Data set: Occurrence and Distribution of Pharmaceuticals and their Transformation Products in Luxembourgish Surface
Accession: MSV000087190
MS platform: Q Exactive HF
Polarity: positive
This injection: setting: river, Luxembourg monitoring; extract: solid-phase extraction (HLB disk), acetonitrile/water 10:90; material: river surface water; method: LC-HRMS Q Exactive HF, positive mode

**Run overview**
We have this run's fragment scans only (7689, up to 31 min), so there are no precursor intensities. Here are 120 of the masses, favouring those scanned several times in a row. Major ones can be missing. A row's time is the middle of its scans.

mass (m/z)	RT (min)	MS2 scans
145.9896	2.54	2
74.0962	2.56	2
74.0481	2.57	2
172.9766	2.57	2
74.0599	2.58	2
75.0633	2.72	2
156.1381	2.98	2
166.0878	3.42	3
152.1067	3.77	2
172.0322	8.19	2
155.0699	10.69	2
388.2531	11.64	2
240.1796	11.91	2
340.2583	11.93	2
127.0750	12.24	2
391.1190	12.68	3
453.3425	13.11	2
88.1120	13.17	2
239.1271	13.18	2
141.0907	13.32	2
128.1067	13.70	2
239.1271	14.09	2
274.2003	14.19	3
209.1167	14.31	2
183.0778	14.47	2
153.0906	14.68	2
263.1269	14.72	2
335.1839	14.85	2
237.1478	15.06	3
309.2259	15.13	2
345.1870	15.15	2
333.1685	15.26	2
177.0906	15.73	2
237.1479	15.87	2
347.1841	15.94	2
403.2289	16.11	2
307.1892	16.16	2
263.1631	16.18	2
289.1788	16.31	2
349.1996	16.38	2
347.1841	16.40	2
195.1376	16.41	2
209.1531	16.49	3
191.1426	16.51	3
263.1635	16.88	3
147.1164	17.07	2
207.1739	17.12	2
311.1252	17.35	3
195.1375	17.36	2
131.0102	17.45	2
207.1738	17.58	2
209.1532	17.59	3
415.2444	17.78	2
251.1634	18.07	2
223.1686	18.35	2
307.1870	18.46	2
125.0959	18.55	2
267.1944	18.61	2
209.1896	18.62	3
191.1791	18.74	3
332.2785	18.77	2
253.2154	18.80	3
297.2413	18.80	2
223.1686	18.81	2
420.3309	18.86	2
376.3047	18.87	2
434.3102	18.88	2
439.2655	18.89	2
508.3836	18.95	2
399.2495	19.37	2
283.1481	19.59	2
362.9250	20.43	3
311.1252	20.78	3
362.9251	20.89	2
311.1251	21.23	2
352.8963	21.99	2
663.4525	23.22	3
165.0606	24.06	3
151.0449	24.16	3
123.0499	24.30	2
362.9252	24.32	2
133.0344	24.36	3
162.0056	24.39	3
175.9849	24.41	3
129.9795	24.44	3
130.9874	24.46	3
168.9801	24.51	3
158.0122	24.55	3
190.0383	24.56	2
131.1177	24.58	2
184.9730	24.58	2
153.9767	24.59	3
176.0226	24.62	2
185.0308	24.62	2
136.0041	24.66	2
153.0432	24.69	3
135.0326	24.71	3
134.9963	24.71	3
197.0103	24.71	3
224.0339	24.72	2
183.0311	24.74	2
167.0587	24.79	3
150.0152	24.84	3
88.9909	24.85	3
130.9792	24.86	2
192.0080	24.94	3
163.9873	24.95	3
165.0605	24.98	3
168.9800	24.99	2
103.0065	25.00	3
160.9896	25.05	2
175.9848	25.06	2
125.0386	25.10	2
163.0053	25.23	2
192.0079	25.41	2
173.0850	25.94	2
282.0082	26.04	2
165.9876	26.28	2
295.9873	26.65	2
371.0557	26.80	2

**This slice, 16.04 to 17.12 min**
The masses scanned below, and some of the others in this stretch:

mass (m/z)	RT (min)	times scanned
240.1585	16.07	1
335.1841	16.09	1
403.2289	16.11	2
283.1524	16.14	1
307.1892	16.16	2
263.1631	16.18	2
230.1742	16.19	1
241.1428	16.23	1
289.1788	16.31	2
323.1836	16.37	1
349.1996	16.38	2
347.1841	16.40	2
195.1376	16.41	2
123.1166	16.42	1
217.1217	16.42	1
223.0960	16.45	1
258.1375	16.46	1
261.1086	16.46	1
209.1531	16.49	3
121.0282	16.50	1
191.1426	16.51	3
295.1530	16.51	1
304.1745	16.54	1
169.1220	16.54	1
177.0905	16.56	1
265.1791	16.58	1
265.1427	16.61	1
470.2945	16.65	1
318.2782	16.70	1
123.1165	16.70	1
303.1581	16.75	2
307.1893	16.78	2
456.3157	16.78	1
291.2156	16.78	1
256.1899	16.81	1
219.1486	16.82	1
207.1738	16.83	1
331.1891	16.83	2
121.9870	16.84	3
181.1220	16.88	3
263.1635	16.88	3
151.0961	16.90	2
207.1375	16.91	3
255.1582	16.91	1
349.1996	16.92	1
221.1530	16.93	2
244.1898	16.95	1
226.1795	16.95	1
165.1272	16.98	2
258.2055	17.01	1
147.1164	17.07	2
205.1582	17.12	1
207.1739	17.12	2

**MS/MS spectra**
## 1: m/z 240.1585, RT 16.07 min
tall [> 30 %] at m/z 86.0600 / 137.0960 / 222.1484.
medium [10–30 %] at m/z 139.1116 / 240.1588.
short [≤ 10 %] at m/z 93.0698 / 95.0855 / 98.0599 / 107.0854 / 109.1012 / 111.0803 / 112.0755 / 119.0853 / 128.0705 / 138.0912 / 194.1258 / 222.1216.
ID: Ion formula C13H22NO3+; adduct and structure open.
Fragment ions: m/z 240.1588 precursor; m/z 222.1484 C13H20NO2+; m/z 139.1116 C9H15O+; m/z 137.0960 C9H13O+; m/z 128.0705 C6H10NO2+; m/z 112.0755 C6H10NO+; m/z 109.1012 C8H13+; m/z 86.0600 C4H8NO+

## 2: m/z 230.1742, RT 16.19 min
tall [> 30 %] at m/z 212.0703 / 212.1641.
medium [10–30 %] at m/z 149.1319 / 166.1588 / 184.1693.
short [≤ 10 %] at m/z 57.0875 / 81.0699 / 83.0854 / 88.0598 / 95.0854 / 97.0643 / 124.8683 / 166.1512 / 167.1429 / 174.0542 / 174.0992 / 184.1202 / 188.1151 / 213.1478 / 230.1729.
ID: Likely formula C12H23NO3 ([M+H]+, ion C12H24NO3+).
Fragment ions: m/z 230.1729 precursor; m/z 213.1478 C12H21O3+; m/z 212.1641 C12H22NO2+; m/z 184.1693 C11H22NO+; m/z 167.1429 C11H19O+; m/z 166.1588 C11H20N+; m/z 149.1319 C11H17+; m/z 83.0854 C6H11+; m/z 81.0699 C6H9+

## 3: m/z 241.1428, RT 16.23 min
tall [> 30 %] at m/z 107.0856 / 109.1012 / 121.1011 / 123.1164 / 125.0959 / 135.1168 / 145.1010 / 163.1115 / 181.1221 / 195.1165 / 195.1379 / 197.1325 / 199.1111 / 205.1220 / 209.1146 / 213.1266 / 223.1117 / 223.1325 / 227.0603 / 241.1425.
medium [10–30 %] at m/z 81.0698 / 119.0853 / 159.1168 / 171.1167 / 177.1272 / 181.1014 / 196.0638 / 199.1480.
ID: Tentative composition C13H21O4+.
Fragment ions: m/z 241.1425 precursor; m/z 223.1325 C13H19O3+; m/z 205.1220 C13H17O2+; m/z 195.1379 C12H19O2+; m/z 181.1221 C11H17O2+; m/z 177.1272 C12H17O+; m/z 163.1115 C11H15O+; m/z 159.1168 C12H15+; m/z 145.1010 C11H13+; m/z 135.1168 C10H15+; m/z 125.0959 C8H13O+; m/z 123.1164 C9H15+; m/z 121.1011 C9H13+; m/z 119.0853 C9H11+; m/z 109.1012 C8H13+; m/z 107.0856 C8H11+; m/z 81.0698 C6H9+

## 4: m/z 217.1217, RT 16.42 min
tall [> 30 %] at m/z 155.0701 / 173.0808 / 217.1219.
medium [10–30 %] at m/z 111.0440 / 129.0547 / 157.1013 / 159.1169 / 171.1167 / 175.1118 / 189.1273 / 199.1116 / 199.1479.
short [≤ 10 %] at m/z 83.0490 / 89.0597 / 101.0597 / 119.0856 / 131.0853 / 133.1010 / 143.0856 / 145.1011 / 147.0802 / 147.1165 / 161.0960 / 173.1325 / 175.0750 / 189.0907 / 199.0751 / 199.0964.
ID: Ion formula C14H17O2+; adduct and structure open.
Fragment ions: m/z 217.1219 precursor; m/z 199.1116 C14H15O+; m/z 189.1273 C13H17O+; m/z 189.0907 C12H13O2+; m/z 175.1118 C12H15O+; m/z 175.0750 C11H11O2+; m/z 173.1325 C13H17+; m/z 171.1167 C13H15+; m/z 161.0960 C11H13O+; m/z 159.1169 C12H15+; m/z 157.1013 C12H13+; m/z 147.1165 C11H15+; m/z 147.0802 C10H11O+; m/z 145.1011 C11H13+; m/z 143.0856 C11H11+; m/z 133.1010 C10H13+; m/z 131.0853 C10H11+; m/z 119.0856 C9H11+; m/z 111.0440 C6H7O2+; m/z 101.0597 C5H9O2+; m/z 83.0490 C5H7O+

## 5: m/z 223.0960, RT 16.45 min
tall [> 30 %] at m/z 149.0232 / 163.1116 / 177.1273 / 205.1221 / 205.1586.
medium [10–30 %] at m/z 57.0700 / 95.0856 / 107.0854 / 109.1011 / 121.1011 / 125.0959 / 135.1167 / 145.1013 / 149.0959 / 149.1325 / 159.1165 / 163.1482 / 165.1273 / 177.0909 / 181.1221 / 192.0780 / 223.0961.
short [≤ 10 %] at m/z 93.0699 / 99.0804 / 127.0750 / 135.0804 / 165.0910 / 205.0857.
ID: Ion formula C12H15O4+; adduct and structure open.
Fragment ions: m/z 223.0961 precursor; m/z 205.0857 C12H13O3+; m/z 192.0780 C11H12O3+•; m/z 177.0909 C11H13O2+; m/z 165.0910 C10H13O2+; m/z 149.0959 C10H13O+; m/z 149.0232 C8H5O3+; m/z 145.1013 C11H13+; m/z 135.1167 C10H15+; m/z 135.0804 C9H11O+; m/z 127.0750 C7H11O2+; m/z 125.0959 C8H13O+; m/z 121.1011 C9H13+; m/z 109.1011 C8H13+; m/z 107.0854 C8H11+; m/z 99.0804 C6H11O+; m/z 95.0856 C7H11+; m/z 93.0699 C7H9+; m/z 57.0700 C4H9+

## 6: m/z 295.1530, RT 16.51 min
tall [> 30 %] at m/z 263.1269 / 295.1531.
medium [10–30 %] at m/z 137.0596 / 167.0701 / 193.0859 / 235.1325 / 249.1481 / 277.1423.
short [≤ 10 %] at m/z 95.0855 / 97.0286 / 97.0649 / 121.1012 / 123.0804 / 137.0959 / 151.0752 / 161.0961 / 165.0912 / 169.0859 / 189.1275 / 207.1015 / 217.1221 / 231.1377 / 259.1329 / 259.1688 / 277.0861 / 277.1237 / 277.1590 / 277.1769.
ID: Ion formula C16H23O5+; adduct and structure open.
Fragment ions: m/z 295.1531 precursor; m/z 277.1423 C16H21O4+; m/z 263.1269 C15H19O4+; m/z 259.1329 C16H19O3+; m/z 249.1481 C15H21O3+; m/z 235.1325 C14H19O3+; m/z 231.1377 C15H19O2+; m/z 217.1221 C14H17O2+; m/z 207.1015 C12H15O3+; m/z 193.0859 C11H13O3+; m/z 189.1275 C13H17O+; m/z 169.0859 C9H13O3+; m/z 167.0701 C9H11O3+; m/z 165.0912 C10H13O2+; m/z 161.0961 C11H13O+; m/z 151.0752 C9H11O2+; m/z 137.0959 C9H13O+; m/z 137.0596 C8H9O2+; m/z 123.0804 C8H11O+; m/z 121.1012 C9H13+; m/z 97.0649 C6H9O+; m/z 97.0286 C5H5O2+; m/z 95.0855 C7H11+

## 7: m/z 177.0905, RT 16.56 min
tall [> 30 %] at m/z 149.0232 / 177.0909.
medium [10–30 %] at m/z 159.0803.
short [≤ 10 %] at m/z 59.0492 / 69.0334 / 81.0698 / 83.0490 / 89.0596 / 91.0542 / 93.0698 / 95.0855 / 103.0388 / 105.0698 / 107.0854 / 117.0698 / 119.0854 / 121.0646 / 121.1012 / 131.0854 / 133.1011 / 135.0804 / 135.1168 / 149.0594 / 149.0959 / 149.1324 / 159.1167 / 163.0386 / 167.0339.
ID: Ion formula C11H13O2+; adduct and structure open.

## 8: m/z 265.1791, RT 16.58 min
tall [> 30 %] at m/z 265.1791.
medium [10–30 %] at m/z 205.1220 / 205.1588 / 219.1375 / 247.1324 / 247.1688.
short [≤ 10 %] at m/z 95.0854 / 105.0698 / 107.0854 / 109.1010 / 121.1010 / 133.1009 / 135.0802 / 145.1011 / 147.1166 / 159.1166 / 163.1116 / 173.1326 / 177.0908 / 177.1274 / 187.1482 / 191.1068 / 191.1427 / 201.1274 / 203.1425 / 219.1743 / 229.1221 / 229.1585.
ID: Tentative composition C16H25O3+.
Fragment ions: m/z 265.1791 precursor; m/z 247.1688 C16H23O2+; m/z 229.1585 C16H21O+; m/z 219.1743 C15H23O+; m/z 219.1375 C14H19O2+; m/z 205.1588 C14H21O+; m/z 205.1220 C13H17O2+; m/z 203.1425 C14H19O+; m/z 201.1274 C14H17O+; m/z 191.1427 C13H19O+; m/z 191.1068 C12H15O2+; m/z 187.1482 C14H19+; m/z 177.1274 C12H17O+; m/z 177.0908 C11H13O2+; m/z 173.1326 C13H17+; m/z 163.1116 C11H15O+; m/z 159.1166 C12H15+; m/z 147.1166 C11H15+; m/z 145.1011 C11H13+; m/z 135.0802 C9H11O+; m/z 133.1009 C10H13+; m/z 121.1010 C9H13+; m/z 109.1010 C8H13+; m/z 107.0854 C8H11+; m/z 105.0698 C8H9+; m/z 95.0854 C7H11+

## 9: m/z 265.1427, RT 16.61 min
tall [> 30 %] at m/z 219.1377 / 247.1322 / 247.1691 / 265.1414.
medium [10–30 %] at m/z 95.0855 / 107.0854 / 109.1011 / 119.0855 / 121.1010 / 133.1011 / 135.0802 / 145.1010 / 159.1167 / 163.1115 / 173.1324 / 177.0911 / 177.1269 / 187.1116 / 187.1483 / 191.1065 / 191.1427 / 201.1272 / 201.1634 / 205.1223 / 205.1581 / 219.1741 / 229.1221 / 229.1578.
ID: Mass differences fit H2O to 247.1322, CH2O2 to 219.1377, C2H4O2 to 205.1223, C2H2O3 to 191.1427. Small ions: 173.1324 C13H17+, 163.1115 C11H15O+, 159.1167 C12H15+, 145.1010 C11H13+, 135.0802 C9H11O+, 133.1011 C10H13+, 121.1010 C9H13+, 119.0855 C9H11+, 109.1011 C8H13+, 107.0854 C8H11+, 95.0855 C7H11+. No confident formula. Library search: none.

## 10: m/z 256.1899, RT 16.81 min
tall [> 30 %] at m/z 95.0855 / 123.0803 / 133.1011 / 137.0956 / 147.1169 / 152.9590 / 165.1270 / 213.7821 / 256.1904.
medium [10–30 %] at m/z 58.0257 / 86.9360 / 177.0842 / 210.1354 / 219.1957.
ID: Mass differences fit C3H9NO2 to 165.1270. Small ions: 165.1270 C11H17O+, 123.0803 C8H11O+, 95.0855 C7H11+. No confident formula. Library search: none.

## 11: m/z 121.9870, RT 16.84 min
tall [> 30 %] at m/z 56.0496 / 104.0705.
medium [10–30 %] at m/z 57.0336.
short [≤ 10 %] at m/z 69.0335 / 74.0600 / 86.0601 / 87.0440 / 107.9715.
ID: No confident formula. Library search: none.

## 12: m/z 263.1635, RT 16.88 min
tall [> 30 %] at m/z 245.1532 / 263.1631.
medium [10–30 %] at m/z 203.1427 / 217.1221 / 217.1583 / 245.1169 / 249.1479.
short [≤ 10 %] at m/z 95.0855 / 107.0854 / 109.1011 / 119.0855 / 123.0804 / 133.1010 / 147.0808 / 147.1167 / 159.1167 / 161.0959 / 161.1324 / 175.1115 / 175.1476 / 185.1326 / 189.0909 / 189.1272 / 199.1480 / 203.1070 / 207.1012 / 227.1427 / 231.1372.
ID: Ion formula C16H23O3+; adduct and structure open. A better scan would help confirm this.
Fragment ions: m/z 263.1631 precursor; m/z 249.1479 C15H21O3+; m/z 245.1532 C16H21O2+; m/z 231.1372 C15H19O2+; m/z 227.1427 C16H19O+; m/z 217.1583 C15H21O+; m/z 217.1221 C14H17O2+; m/z 207.1012 C12H15O3+; m/z 203.1427 C14H19O+; m/z 203.1070 C13H15O2+; m/z 199.1480 C15H19+; m/z 189.1272 C13H17O+; m/z 189.0909 C12H13O2+; m/z 185.1326 C14H17+; m/z 175.1476 C13H19+; m/z 175.1115 C12H15O+; m/z 161.1324 C12H17+; m/z 161.0959 C11H13O+; m/z 159.1167 C12H15+; m/z 147.1167 C11H15+; m/z 147.0808 C10H11O+; m/z 133.1010 C10H13+; m/z 123.0804 C8H11O+; m/z 119.0855 C9H11+; m/z 109.1011 C8H13+; m/z 107.0854 C8H11+; m/z 95.0855 C7H11+

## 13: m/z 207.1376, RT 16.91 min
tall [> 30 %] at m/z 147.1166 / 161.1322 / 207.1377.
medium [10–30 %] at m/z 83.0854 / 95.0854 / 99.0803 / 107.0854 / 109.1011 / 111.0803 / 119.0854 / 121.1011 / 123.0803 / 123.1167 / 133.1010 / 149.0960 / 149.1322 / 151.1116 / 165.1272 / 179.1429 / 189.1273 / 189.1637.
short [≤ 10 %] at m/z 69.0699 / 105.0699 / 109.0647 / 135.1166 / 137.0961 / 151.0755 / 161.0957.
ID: Ion formula C13H19O2+; adduct and structure open.
Fragment ions: m/z 207.1377 precursor; m/z 189.1273 C13H17O+; m/z 179.1429 C12H19O+; m/z 165.1272 C11H17O+; m/z 161.1322 C12H17+; m/z 161.0957 C11H13O+; m/z 151.1116 C10H15O+; m/z 151.0755 C9H11O2+; m/z 149.1322 C11H17+; m/z 149.0960 C10H13O+; m/z 147.1166 C11H15+; m/z 137.0961 C9H13O+; m/z 135.1166 C10H15+; m/z 133.1010 C10H13+; m/z 123.1167 C9H15+; m/z 123.0803 C8H11O+; m/z 121.1011 C9H13+; m/z 119.0854 C9H11+; m/z 111.0803 C7H11O+; m/z 109.1011 C8H13+; m/z 109.0647 C7H9O+; m/z 107.0854 C8H11+; m/z 105.0699 C8H9+; m/z 99.0803 C6H11O+; m/z 95.0854 C7H11+; m/z 83.0854 C6H11+; m/z 69.0699 C5H9+

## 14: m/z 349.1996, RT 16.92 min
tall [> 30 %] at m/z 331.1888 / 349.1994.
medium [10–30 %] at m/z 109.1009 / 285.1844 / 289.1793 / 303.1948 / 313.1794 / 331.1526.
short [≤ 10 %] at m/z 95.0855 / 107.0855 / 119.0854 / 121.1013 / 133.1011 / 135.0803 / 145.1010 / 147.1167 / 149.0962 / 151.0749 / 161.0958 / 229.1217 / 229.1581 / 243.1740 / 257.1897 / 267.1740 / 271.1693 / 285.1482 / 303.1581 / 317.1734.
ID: Ion formula C20H29O5+; adduct and structure open.
Fragment ions: m/z 349.1994 precursor; m/z 331.1888 C20H27O4+; m/z 317.1734 C19H25O4+; m/z 313.1794 C20H25O3+; m/z 303.1948 C19H27O3+; m/z 303.1581 C18H23O4+; m/z 289.1793 C18H25O3+; m/z 285.1844 C19H25O2+; m/z 285.1482 C18H21O3+; m/z 271.1693 C18H23O2+; m/z 267.1740 C19H23O+; m/z 257.1897 C18H25O+; m/z 243.1740 C17H23O+; m/z 229.1581 C16H21O+; m/z 229.1217 C15H17O2+; m/z 161.0958 C11H13O+; m/z 151.0749 C9H11O2+; m/z 149.0962 C10H13O+; m/z 147.1167 C11H15+; m/z 145.1010 C11H13+; m/z 135.0803 C9H11O+; m/z 133.1011 C10H13+; m/z 121.1013 C9H13+; m/z 119.0854 C9H11+; m/z 109.1009 C8H13+; m/z 107.0855 C8H11+; m/z 95.0855 C7H11+

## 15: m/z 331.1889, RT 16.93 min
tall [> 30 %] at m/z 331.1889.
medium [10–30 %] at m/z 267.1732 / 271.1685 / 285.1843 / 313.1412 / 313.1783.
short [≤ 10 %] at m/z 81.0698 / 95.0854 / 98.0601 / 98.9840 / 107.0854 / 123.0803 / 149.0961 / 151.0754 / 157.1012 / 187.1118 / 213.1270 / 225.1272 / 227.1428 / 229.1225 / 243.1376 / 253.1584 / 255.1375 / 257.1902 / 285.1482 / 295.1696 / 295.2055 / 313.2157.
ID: Tentative composition C20H27O4+.
Fragment ions: m/z 331.1889 precursor; m/z 313.1783 C20H25O3+; m/z 295.1696 C20H23O2+; m/z 285.1843 C19H25O2+; m/z 285.1482 C18H21O3+; m/z 271.1685 C18H23O2+; m/z 267.1732 C19H23O+; m/z 257.1902 C18H25O+; m/z 255.1375 C17H19O2+; m/z 253.1584 C18H21O+; m/z 243.1376 C16H19O2+; m/z 229.1225 C15H17O2+; m/z 227.1428 C16H19O+; m/z 225.1272 C16H17O+; m/z 213.1270 C15H17O+; m/z 187.1118 C13H15O+; m/z 157.1012 C12H13+; m/z 151.0754 C9H11O2+; m/z 149.0961 C10H13O+; m/z 123.0803 C8H11O+; m/z 107.0854 C8H11+; m/z 95.0854 C7H11+; m/z 81.0698 C6H9+

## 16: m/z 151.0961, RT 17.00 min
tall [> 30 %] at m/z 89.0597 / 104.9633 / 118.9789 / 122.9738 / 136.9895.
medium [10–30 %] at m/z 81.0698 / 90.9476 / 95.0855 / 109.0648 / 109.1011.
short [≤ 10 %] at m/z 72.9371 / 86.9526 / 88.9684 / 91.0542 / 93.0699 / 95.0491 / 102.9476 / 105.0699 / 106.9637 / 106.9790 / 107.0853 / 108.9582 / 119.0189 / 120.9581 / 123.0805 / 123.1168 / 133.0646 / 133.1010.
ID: Likely formula C6H14O4 ([M+H]+, ion C6H15O4+). Some main peaks are unassigned, so the spectrum may be mixed.

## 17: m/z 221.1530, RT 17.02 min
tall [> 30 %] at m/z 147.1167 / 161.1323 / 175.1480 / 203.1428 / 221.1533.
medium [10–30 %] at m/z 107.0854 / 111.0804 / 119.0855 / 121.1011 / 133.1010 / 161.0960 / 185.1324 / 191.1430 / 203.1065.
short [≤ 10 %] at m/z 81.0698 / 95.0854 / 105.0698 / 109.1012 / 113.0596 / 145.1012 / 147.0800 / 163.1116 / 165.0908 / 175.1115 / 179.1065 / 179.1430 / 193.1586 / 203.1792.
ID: Ion formula C14H21O2+; adduct and structure open.
Fragment ions: m/z 221.1533 precursor; m/z 203.1428 C14H19O+; m/z 193.1586 C13H21O+; m/z 191.1430 C13H19O+; m/z 185.1324 C14H17+; m/z 179.1430 C12H19O+; m/z 179.1065 C11H15O2+; m/z 175.1480 C13H19+; m/z 175.1115 C12H15O+; m/z 165.0908 C10H13O2+; m/z 163.1116 C11H15O+; m/z 161.1323 C12H17+; m/z 161.0960 C11H13O+; m/z 147.1167 C11H15+; m/z 147.0800 C10H11O+; m/z 145.1012 C11H13+; m/z 133.1010 C10H13+; m/z 121.1011 C9H13+; m/z 119.0855 C9H11+; m/z 113.0596 C6H9O2+; m/z 111.0804 C7H11O+; m/z 109.1012 C8H13+; m/z 107.0854 C8H11+; m/z 105.0698 C8H9+; m/z 95.0854 C7H11+; m/z 81.0698 C6H9+

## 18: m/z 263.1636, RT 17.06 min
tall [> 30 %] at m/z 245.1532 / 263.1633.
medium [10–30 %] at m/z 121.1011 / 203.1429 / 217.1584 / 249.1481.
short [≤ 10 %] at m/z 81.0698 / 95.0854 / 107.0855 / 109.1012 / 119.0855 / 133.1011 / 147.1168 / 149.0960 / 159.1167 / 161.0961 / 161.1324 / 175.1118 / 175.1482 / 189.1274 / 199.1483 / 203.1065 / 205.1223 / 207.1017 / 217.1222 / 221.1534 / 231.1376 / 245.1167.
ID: Ion formula C16H23O3+; adduct and structure open.
Fragment ions: m/z 263.1633 precursor; m/z 249.1481 C15H21O3+; m/z 245.1532 C16H21O2+; m/z 231.1376 C15H19O2+; m/z 221.1534 C14H21O2+; m/z 217.1584 C15H21O+; m/z 217.1222 C14H17O2+; m/z 207.1017 C12H15O3+; m/z 205.1223 C13H17O2+; m/z 203.1429 C14H19O+; m/z 203.1065 C13H15O2+; m/z 199.1483 C15H19+; m/z 189.1274 C13H17O+; m/z 175.1482 C13H19+; m/z 175.1118 C12H15O+; m/z 161.1324 C12H17+; m/z 161.0961 C11H13O+; m/z 159.1167 C12H15+; m/z 149.0960 C10H13O+; m/z 147.1168 C11H15+; m/z 133.1011 C10H13+; m/z 121.1011 C9H13+; m/z 119.0855 C9H11+; m/z 109.1012 C8H13+; m/z 107.0855 C8H11+; m/z 95.0854 C7H11+; m/z 81.0698 C6H9+

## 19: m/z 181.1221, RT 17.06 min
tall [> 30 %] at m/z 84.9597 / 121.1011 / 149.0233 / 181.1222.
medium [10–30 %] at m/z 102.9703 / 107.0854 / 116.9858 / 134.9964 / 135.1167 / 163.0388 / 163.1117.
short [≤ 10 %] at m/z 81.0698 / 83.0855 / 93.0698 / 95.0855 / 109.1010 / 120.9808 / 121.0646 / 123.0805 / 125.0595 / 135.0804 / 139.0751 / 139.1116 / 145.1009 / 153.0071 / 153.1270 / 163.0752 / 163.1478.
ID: Likely formula C11H16O2 ([M+H]+, ion C11H17O2+).

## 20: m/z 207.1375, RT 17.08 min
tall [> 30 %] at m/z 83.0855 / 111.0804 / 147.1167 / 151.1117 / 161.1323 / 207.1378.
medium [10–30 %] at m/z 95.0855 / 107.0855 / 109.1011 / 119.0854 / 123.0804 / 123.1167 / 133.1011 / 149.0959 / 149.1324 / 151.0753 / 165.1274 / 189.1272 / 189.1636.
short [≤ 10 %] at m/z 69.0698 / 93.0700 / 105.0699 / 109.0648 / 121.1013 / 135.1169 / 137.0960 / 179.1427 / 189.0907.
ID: Ion formula C13H19O2+; adduct and structure open.
Fragment ions: m/z 207.1378 precursor; m/z 189.1272 C13H17O+; m/z 179.1427 C12H19O+; m/z 165.1274 C11H17O+; m/z 161.1323 C12H17+; m/z 151.1117 C10H15O+; m/z 151.0753 C9H11O2+; m/z 149.1324 C11H17+; m/z 149.0959 C10H13O+; m/z 147.1167 C11H15+; m/z 137.0960 C9H13O+; m/z 135.1169 C10H15+; m/z 133.1011 C10H13+; m/z 123.1167 C9H15+; m/z 123.0804 C8H11O+; m/z 121.1013 C9H13+; m/z 119.0854 C9H11+; m/z 111.0804 C7H11O+; m/z 109.1011 C8H13+; m/z 109.0648 C7H9O+; m/z 107.0855 C8H11+; m/z 105.0699 C8H9+; m/z 95.0855 C7H11+; m/z 93.0700 C7H9+; m/z 83.0855 C6H11+; m/z 69.0698 C5H9+

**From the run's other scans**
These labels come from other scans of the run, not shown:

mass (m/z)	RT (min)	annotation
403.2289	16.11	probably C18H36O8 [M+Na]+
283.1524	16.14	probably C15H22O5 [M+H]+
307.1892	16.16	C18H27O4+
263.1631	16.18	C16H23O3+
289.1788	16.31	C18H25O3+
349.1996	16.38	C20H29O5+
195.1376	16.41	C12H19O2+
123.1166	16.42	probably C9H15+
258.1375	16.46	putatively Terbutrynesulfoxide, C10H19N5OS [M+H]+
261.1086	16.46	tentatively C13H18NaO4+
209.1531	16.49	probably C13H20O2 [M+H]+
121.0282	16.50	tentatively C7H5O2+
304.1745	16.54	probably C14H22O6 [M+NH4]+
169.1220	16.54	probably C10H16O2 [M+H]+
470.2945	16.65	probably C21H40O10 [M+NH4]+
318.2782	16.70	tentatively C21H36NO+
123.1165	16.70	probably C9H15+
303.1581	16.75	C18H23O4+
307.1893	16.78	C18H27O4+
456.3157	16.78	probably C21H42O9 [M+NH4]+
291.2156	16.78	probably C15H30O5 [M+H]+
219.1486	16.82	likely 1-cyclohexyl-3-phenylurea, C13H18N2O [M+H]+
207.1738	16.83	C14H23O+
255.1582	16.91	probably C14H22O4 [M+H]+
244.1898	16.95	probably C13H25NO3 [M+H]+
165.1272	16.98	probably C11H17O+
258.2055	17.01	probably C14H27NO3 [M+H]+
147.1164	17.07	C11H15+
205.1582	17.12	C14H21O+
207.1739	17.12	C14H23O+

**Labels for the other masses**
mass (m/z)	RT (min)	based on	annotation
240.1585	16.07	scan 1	C13H22NO3+
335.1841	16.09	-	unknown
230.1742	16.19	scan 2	probably C12H23NO3 [M+H]+
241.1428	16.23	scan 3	tentatively C13H21O4+
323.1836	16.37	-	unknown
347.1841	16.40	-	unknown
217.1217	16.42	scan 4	C14H17O2+
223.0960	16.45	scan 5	C12H15O4+
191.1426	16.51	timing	probably [M+H-H2O]+ of the molecule that gives 209.1531 (C13H20O2)
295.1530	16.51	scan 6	C16H23O5+
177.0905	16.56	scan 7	probably C11H13O2+
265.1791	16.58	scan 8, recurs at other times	tentatively C16H25O3+ (perhaps background, or a peak's tail)
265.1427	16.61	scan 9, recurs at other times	unknown (perhaps background, or a peak's tail)
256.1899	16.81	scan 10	unknown
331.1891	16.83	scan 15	tentatively C20H27O4+
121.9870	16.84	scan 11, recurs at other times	unknown (perhaps background, or a peak's tail)
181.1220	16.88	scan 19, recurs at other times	probably C11H16O2 [M+H]+ (perhaps background, or a peak's tail)
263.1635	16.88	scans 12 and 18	probably C16H23O3+
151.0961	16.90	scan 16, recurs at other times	probably C6H14O4 [M+H]+ (the spectrum may be mixed) (perhaps background, or a peak's tail)
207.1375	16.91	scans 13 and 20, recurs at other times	C13H19O2+ (perhaps background, or a peak's tail)
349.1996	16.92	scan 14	C20H29O5+
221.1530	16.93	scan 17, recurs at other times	C14H21O2+ (perhaps background, or a peak's tail)
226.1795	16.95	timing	probably [M+H-H2O]+ of the molecule that gives 244.1898 (C13H25NO3)

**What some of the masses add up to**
- At 16.49 min, 2 masses probably come from one molecule, C13H20O2: 209.1531 [M+H]+ and 191.1426 [M+H-H2O]+.
- At 16.95 min, 2 masses probably come from one molecule, C13H25NO3: 244.1898 [M+H]+ and 226.1795 [M+H-H2O]+.